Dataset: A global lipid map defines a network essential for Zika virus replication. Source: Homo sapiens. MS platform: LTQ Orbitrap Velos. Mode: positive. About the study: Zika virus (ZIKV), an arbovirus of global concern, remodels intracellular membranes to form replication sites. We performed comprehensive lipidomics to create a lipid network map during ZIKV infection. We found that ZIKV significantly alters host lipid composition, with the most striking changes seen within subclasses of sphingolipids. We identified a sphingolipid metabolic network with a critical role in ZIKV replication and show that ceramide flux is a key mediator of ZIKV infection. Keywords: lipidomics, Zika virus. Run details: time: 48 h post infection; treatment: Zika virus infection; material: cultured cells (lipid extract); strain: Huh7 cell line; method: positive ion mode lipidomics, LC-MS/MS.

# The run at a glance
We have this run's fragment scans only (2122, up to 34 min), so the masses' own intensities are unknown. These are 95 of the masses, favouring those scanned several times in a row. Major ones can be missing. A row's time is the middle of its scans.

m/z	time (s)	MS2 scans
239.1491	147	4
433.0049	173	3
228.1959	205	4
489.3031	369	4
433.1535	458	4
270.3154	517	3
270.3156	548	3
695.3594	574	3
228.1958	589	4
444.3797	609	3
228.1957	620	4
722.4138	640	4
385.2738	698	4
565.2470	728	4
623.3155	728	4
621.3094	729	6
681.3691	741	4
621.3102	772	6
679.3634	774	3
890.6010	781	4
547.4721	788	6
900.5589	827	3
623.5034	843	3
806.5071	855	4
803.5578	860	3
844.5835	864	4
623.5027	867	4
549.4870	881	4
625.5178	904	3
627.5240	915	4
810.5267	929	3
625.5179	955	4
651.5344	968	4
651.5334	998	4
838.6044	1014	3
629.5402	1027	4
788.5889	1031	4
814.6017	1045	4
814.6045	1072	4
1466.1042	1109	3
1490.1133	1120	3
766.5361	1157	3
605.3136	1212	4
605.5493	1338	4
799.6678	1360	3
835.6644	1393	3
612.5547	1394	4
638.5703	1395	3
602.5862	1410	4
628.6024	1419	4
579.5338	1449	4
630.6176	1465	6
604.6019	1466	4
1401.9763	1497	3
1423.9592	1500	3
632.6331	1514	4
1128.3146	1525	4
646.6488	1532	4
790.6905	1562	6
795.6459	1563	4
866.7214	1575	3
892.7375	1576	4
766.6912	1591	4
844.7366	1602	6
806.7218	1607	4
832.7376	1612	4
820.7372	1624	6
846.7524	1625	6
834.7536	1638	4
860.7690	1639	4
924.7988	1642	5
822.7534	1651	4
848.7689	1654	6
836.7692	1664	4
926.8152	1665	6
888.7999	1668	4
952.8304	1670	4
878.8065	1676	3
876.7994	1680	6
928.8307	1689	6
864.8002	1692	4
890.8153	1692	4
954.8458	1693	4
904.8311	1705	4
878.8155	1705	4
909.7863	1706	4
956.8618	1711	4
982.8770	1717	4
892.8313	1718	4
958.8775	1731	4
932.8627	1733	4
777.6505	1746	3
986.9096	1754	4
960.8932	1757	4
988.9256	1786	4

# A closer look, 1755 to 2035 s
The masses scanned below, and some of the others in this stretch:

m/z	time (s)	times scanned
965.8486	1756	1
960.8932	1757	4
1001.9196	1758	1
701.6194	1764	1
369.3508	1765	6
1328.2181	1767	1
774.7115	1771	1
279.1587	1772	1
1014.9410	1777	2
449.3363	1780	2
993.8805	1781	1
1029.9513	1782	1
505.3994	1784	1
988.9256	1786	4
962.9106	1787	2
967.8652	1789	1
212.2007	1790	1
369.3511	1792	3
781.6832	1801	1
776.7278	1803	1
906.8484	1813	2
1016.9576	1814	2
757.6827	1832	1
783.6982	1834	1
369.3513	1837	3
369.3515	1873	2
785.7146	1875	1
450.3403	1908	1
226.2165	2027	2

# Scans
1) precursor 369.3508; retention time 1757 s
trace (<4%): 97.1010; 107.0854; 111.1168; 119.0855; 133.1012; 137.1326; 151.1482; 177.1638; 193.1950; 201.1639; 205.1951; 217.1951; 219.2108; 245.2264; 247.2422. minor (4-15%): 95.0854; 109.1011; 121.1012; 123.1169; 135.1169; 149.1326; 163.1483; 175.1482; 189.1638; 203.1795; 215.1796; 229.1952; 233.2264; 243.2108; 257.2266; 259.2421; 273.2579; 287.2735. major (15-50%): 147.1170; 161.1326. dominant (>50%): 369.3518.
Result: Ion formula C27H45+; adduct and structure open. Estimated probability 1.00.
Peaks:
  369.3518 = C27H45+ (precursor)
  287.2735 = C21H35+ (loss of C6H10)
  273.2579 = C20H33+ (loss of C7H12)
  259.2421 = C19H31+
  257.2266 = C19H29+
  247.2422 = C18H31+
  245.2264 = C18H29+
  243.2108 = C18H27+
  233.2264 = C17H29+
  229.1952 = C17H25+
  219.2108 = C16H27+
  217.1951 = C16H25+
  215.1796 = C16H23+
  205.1951 = C15H25+
  203.1795 = C15H23+
  201.1639 = C15H21+
  193.1950 = C14H25+
  189.1638 = C14H21+
  177.1638 = C13H21+
  175.1482 = C13H19+
  163.1483 = C12H19+
  161.1326 = C12H17+
  151.1482 = C11H19+
  149.1326 = C11H17+
  147.1170 = C11H15+
  137.1326 = C10H17+
  135.1169 = C10H15+
  133.1012 = C10H13+
  123.1169 = C9H15+
  121.1012 = C9H13+
  119.0855 = C9H11+
  111.1168 = C8H15+
  109.1011 = C8H13+
  107.0854 = C8H11+
  97.1010 = C7H13+
  95.0854 = C7H11+

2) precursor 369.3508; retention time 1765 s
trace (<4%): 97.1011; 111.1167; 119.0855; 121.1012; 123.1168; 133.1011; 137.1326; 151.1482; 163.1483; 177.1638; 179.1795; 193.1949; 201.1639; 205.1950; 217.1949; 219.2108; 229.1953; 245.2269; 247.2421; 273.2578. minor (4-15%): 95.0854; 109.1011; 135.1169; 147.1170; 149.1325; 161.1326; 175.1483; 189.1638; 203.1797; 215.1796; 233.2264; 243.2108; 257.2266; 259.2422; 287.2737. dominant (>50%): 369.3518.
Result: Ion formula C27H45+; adduct and structure open. Estimated probability 1.00.
Peaks:
  369.3518 = C27H45+ (precursor)
  287.2737 = C21H35+ (loss of C6H10)
  273.2578 = C20H33+ (loss of C7H12)
  259.2422 = C19H31+
  257.2266 = C19H29+
  247.2421 = C18H31+
  245.2269 = C18H29+
  243.2108 = C18H27+
  233.2264 = C17H29+
  229.1953 = C17H25+
  219.2108 = C16H27+
  217.1949 = C16H25+
  215.1796 = C16H23+
  205.1950 = C15H25+
  203.1797 = C15H23+
  201.1639 = C15H21+
  193.1949 = C14H25+
  189.1638 = C14H21+
  179.1795 = C13H23+
  177.1638 = C13H21+
  175.1483 = C13H19+
  163.1483 = C12H19+
  161.1326 = C12H17+
  151.1482 = C11H19+
  149.1325 = C11H17+
  147.1170 = C11H15+
  137.1326 = C10H17+
  135.1169 = C10H15+
  133.1011 = C10H13+
  123.1168 = C9H15+
  121.1012 = C9H13+
  119.0855 = C9H11+
  111.1167 = C8H15+
  109.1011 = C8H13+
  97.1011 = C7H13+
  95.0854 = C7H11+

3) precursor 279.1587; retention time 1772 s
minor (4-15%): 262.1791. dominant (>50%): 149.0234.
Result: Ion C16H23O4+, likely [M+H]+ of C16H22O4; structure open. Estimated probability 0.77.
Peaks:
  149.0234 = C8H5O3+
Structure candidates for C16H22O4 [M+H]+, most likely first:
  Dibutyl phthalate, CCCCOC(=O)c1ccccc1C(=O)OCCCC, p=0.31
  Diisobutyl phthalate, CC(C)COC(=O)c1ccccc1C(=O)OCC(C)C, p=0.09
  Octyl hydrogen phthalate, CCCCCCCCOC(=O)c1ccccc1C(=O)O, p=0.06
  MEHP, CCCCC(CC)COC(=O)c1ccccc1C(=O)O, p=0.05
  other, p=0.49

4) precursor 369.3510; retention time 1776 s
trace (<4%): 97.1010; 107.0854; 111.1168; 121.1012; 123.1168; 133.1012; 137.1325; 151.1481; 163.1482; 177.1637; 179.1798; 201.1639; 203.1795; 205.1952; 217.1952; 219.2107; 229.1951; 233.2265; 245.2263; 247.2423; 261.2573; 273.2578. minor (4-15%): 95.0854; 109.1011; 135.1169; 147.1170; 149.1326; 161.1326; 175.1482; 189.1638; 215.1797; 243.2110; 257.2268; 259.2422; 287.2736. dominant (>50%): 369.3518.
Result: Ion formula C27H45+; adduct and structure open. Estimated probability 1.00.
Peaks:
  369.3518 = C27H45+ (precursor)
  287.2736 = C21H35+ (loss of C6H10)
  273.2578 = C20H33+ (loss of C7H12)
  261.2573 = C19H33+
  259.2422 = C19H31+
  257.2268 = C19H29+
  247.2423 = C18H31+
  245.2263 = C18H29+
  243.2110 = C18H27+
  233.2265 = C17H29+
  229.1951 = C17H25+
  219.2107 = C16H27+
  217.1952 = C16H25+
  215.1797 = C16H23+
  205.1952 = C15H25+
  203.1795 = C15H23+
  201.1639 = C15H21+
  189.1638 = C14H21+
  179.1798 = C13H23+
  177.1637 = C13H21+
  175.1482 = C13H19+
  163.1482 = C12H19+
  161.1326 = C12H17+
  151.1481 = C11H19+
  149.1326 = C11H17+
  147.1170 = C11H15+
  137.1325 = C10H17+
  135.1169 = C10H15+
  133.1012 = C10H13+
  123.1168 = C9H15+
  121.1012 = C9H13+
  111.1168 = C8H15+
  109.1011 = C8H13+
  107.0854 = C8H11+
  97.1010 = C7H13+
  95.0854 = C7H11+

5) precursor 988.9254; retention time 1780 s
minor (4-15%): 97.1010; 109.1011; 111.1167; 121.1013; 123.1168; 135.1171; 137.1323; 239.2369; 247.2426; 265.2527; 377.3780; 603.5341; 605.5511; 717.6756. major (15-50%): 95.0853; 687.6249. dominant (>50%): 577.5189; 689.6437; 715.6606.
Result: triacylglycerol; TG 60:2; C63H118O6; [M+NH4]+.
Peaks:
  717.6756 = C47H89O4+
  715.6606 = C47H87O4+
  689.6437 = C45H85O4+
  605.5511 = C39H73O4+
  603.5341 = C39H71O4+
  577.5189 = C37H69O4+
  377.3780 = C26H49O+
  265.2527 = C18H33O+
  247.2426 = C18H31+
  239.2369 = C16H31O+
  137.1323 = C10H17+
  135.1171 = C10H15+
  123.1168 = C9H15+
  121.1013 = C9H13+
  111.1167 = C8H15+
  109.1011 = C8H13+
  97.1010 = C7H13+
  95.0853 = C7H11+

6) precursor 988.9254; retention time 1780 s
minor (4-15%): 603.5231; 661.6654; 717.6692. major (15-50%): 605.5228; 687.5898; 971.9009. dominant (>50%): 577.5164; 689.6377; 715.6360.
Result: Ion formula C63H122NO6+; adduct and structure open. A better scan would help confirm this.

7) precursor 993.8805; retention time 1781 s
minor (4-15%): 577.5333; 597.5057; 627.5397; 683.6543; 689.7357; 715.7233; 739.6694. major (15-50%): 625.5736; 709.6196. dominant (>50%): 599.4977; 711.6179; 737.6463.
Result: Ion formula C63H118NaO6+; adduct and structure open. A better scan would help confirm this.

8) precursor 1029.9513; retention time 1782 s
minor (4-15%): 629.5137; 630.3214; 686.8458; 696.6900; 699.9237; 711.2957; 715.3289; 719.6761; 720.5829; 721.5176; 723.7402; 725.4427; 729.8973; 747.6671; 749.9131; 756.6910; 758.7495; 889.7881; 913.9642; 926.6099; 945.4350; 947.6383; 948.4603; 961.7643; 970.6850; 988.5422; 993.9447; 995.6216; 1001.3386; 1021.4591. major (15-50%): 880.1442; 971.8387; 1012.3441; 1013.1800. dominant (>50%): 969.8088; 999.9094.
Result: Ion formula C65H125N2O6+; adduct and structure open. This ion alone may not settle the call.

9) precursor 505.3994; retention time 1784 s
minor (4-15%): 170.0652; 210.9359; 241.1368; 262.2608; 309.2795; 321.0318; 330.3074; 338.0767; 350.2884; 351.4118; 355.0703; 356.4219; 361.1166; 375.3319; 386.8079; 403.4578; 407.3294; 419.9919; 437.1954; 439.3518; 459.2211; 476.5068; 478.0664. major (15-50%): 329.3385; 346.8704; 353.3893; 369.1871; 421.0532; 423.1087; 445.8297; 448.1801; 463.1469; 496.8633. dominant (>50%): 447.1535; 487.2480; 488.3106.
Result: Tentative composition C30H53N2O4+. A better scan would help confirm this. Much of the strong signal is not assigned to this ion.

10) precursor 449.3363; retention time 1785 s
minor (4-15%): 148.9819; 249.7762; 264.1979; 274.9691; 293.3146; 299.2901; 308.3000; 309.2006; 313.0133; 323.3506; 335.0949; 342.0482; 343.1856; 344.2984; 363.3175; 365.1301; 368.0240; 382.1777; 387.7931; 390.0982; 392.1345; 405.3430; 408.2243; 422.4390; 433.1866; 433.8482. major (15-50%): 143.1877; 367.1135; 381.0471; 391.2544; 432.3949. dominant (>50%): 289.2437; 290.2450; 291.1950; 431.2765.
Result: Tentative composition C26H45N2O4+. Much of the strong signal is not assigned to this ion.

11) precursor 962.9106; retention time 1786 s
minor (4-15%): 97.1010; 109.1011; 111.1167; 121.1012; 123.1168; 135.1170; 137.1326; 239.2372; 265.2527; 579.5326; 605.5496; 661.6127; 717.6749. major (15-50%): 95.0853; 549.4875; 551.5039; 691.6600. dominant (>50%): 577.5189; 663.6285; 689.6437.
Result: [M+NH4]+ of TG 58:1, C61H116O6 (rule-based lipid annotation).
Peaks:
  717.6749 = C47H89O4+
  691.6600 = C45H87O4+
  689.6437 = C45H85O4+
  663.6285 = C43H83O4+
  661.6127 = C43H81O4+
  605.5496 = C39H73O4+
  579.5326 = C37H71O4+
  577.5189 = C37H69O4+
  551.5039 = C35H67O4+
  549.4875 = C35H65O4+
  265.2527 = C18H33O+
  239.2372 = C16H31O+
  137.1326 = C10H17+
  135.1170 = C10H15+
  123.1168 = C9H15+
  121.1012 = C9H13+
  111.1167 = C8H15+
  109.1011 = C8H13+
  97.1010 = C7H13+
  95.0853 = C7H11+

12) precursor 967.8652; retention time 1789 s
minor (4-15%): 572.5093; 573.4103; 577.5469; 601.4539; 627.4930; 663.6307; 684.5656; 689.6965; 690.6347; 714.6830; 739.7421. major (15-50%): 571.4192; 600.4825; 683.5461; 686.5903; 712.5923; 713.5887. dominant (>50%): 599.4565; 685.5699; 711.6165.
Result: Comes out with scan 11, and the two masses fit one molecule, C61H116O6, as [M+NH4]+ there and [M+Na]+ here. Going by this scan only: Tentative composition C63H115O6+. A better scan would help confirm this.

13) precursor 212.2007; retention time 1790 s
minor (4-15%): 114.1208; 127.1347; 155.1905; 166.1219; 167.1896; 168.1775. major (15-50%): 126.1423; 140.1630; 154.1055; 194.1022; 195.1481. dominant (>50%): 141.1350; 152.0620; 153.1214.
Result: Tentative composition C13H26NO+. A better scan would help confirm this. Much of the strong signal is not assigned to this ion.

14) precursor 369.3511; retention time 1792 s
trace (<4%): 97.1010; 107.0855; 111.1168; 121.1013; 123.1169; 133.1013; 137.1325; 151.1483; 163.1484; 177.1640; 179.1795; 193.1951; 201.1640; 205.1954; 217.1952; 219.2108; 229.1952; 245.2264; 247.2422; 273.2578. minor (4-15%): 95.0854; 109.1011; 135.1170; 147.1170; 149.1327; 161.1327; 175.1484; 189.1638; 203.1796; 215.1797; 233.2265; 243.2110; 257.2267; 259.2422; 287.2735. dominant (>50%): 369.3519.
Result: Ion formula C27H45+; adduct and structure open. Estimated probability 1.00.
Peaks:
  369.3519 = C27H45+ (precursor)
  287.2735 = C21H35+ (loss of C6H10)
  273.2578 = C20H33+ (loss of C7H12)
  259.2422 = C19H31+
  257.2267 = C19H29+
  247.2422 = C18H31+
  245.2264 = C18H29+
  243.2110 = C18H27+
  233.2265 = C17H29+
  229.1952 = C17H25+
  219.2108 = C16H27+
  217.1952 = C16H25+
  215.1797 = C16H23+
  205.1954 = C15H25+
  203.1796 = C15H23+
  201.1640 = C15H21+
  193.1951 = C14H25+
  189.1638 = C14H21+
  179.1795 = C13H23+
  177.1640 = C13H21+
  175.1484 = C13H19+
  163.1484 = C12H19+
  161.1327 = C12H17+
  151.1483 = C11H19+
  149.1327 = C11H17+
  147.1170 = C11H15+
  137.1325 = C10H17+
  135.1170 = C10H15+
  133.1013 = C10H13+
  123.1169 = C9H15+
  121.1013 = C9H13+
  111.1168 = C8H15+
  109.1011 = C8H13+
  107.0855 = C8H11+
  97.1010 = C7H13+
  95.0854 = C7H11+

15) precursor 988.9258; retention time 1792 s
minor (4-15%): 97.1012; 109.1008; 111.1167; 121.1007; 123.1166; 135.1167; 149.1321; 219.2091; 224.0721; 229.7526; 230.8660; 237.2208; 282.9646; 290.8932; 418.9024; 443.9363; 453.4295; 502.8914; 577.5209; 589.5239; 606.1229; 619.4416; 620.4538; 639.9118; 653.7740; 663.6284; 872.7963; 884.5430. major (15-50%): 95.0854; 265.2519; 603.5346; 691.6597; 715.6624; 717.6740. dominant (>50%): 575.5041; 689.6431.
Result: [M+NH4]+ of TG 60:2, C63H118O6 (rule-based lipid annotation).
Peaks:
  717.6740 = C47H89O4+
  715.6624 = C47H87O4+
  691.6597 = C45H87O4+
  689.6431 = C45H85O4+
  663.6284 = C43H83O4+
  603.5346 = C39H71O4+
  577.5209 = C37H69O4+
  575.5041 = C37H67O4+
  453.4295 = C29H57O3+
  265.2519 = C18H33O+
  237.2208 = C16H29O+
  149.1321 = C11H17+
  135.1167 = C10H15+
  123.1166 = C9H15+
  121.1007 = C9H13+
  111.1167 = C8H15+
  109.1008 = C8H13+
  97.1012 = C7H13+
  95.0854 = C7H11+

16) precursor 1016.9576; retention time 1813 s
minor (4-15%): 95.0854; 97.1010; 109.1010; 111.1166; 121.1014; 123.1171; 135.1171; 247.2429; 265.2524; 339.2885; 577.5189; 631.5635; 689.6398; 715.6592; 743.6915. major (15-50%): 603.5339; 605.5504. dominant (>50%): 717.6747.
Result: Lipid: TG 62:2 (C65H122O6, [M+NH4]+).
Peaks:
  743.6915 = C49H91O4+
  717.6747 = C47H89O4+
  715.6592 = C47H87O4+
  631.5635 = C41H75O4+
  605.5504 = C39H73O4+
  603.5339 = C39H71O4+
  577.5189 = C37H69O4+
  339.2885 = C21H39O3+
  265.2524 = C18H33O+
  247.2429 = C18H31+
  135.1171 = C10H15+
  123.1171 = C9H15+
  121.1014 = C9H13+
  111.1166 = C8H15+
  109.1010 = C8H13+
  97.1010 = C7H13+
  95.0854 = C7H11+

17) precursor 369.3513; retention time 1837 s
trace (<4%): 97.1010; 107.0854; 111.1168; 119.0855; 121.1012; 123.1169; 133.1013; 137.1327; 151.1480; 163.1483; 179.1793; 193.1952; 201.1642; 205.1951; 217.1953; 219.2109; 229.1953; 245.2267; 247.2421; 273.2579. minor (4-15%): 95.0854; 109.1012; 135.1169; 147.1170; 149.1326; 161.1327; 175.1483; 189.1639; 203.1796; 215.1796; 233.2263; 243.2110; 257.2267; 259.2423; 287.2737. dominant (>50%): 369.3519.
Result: Ion formula C27H45+; adduct and structure open. Estimated probability 1.00.
Peaks:
  369.3519 = C27H45+ (precursor)
  287.2737 = C21H35+ (loss of C6H10)
  273.2579 = C20H33+ (loss of C7H12)
  259.2423 = C19H31+
  257.2267 = C19H29+
  247.2421 = C18H31+
  245.2267 = C18H29+
  243.2110 = C18H27+
  233.2263 = C17H29+
  229.1953 = C17H25+
  219.2109 = C16H27+
  217.1953 = C16H25+
  215.1796 = C16H23+
  205.1951 = C15H25+
  203.1796 = C15H23+
  201.1642 = C15H21+
  193.1952 = C14H25+
  189.1639 = C14H21+
  179.1793 = C13H23+
  175.1483 = C13H19+
  163.1483 = C12H19+
  161.1327 = C12H17+
  151.1480 = C11H19+
  149.1326 = C11H17+
  147.1170 = C11H15+
  137.1327 = C10H17+
  135.1169 = C10H15+
  133.1013 = C10H13+
  123.1169 = C9H15+
  121.1012 = C9H13+
  119.0855 = C9H11+
  111.1168 = C8H15+
  109.1012 = C8H13+
  107.0854 = C8H11+
  97.1010 = C7H13+
  95.0854 = C7H11+

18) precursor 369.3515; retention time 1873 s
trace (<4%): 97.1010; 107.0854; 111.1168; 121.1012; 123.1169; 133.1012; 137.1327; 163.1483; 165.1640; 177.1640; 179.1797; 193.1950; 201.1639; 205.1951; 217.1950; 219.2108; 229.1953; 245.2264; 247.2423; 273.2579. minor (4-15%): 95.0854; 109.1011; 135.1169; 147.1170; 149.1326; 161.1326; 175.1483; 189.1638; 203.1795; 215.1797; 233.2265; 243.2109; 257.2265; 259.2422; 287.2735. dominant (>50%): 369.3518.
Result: Ion formula C27H45+; adduct and structure open. Estimated probability 1.00.
Peaks:
  369.3518 = C27H45+ (precursor)
  287.2735 = C21H35+ (loss of C6H10)
  273.2579 = C20H33+ (loss of C7H12)
  259.2422 = C19H31+
  257.2265 = C19H29+
  247.2423 = C18H31+
  245.2264 = C18H29+
  243.2109 = C18H27+
  233.2265 = C17H29+
  229.1953 = C17H25+
  219.2108 = C16H27+
  217.1950 = C16H25+
  215.1797 = C16H23+
  205.1951 = C15H25+
  203.1795 = C15H23+
  201.1639 = C15H21+
  193.1950 = C14H25+
  189.1638 = C14H21+
  179.1797 = C13H23+
  177.1640 = C13H21+
  175.1483 = C13H19+
  165.1640 = C12H21+
  163.1483 = C12H19+
  161.1326 = C12H17+
  149.1326 = C11H17+
  147.1170 = C11H15+
  137.1327 = C10H17+
  135.1169 = C10H15+
  133.1012 = C10H13+
  123.1169 = C9H15+
  121.1012 = C9H13+
  111.1168 = C8H15+
  109.1011 = C8H13+
  107.0854 = C8H11+
  97.1010 = C7H13+
  95.0854 = C7H11+

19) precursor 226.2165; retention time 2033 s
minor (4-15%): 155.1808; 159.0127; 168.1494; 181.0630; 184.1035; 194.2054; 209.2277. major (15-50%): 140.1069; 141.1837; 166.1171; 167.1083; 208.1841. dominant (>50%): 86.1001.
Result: Low-mass fragments fit 168.1494 C9H18N3+, 140.1069 C8H14NO+.

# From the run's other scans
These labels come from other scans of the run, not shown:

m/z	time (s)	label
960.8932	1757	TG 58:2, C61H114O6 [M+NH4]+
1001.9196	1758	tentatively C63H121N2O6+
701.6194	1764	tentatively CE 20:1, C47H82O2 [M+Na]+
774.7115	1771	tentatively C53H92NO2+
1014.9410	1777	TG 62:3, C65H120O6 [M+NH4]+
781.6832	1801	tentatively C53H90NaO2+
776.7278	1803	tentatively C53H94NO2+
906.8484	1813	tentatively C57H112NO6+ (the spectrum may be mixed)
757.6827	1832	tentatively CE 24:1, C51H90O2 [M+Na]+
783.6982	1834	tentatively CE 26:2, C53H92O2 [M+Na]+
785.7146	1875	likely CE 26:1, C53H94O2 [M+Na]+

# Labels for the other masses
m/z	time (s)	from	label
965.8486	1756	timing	probably [M+Na]+ of the molecule that gives 960.8932 (TG 58:2)
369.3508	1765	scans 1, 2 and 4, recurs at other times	C27H45+ (perhaps background, or a peak's tail)
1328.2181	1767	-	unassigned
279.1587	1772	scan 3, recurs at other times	probably C16H22O4 [M+H]+ (perhaps background, or a peak's tail)
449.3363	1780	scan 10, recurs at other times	tentatively C26H45N2O4+ (the spectrum may be mixed) (perhaps background, or a peak's tail)
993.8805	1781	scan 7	probably C63H118NaO6+
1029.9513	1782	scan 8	probably C65H125N2O6+
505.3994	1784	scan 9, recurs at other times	tentatively C30H53N2O4+ (the spectrum may be mixed) (perhaps background, or a peak's tail)
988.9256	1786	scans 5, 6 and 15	TG 60:2, C63H118O6 [M+NH4]+
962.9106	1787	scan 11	TG 58:1, C61H116O6 [M+NH4]+
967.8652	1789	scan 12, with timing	tentatively C63H115O6+, though it may just be [M+Na]+ of the molecule that gives 962.9106 (TG 58:1)
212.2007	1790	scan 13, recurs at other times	tentatively C13H26NO+ (the spectrum may be mixed) (perhaps background, or a peak's tail)
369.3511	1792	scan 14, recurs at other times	C27H45+ (perhaps background, or a peak's tail)
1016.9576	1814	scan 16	TG 62:2, C65H122O6 [M+NH4]+
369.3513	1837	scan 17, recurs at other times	C27H45+ (perhaps background, or a peak's tail)
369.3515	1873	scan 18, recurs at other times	C27H45+ (perhaps background, or a peak's tail)
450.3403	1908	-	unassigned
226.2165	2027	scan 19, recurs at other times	unassigned (perhaps background, or a peak's tail)

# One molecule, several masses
- At 1757 s, 2 masses probably come from one molecule, TG 58:2 (C61H114O6): 960.8932 [M+NH4]+ and 965.8486 [M+Na]+.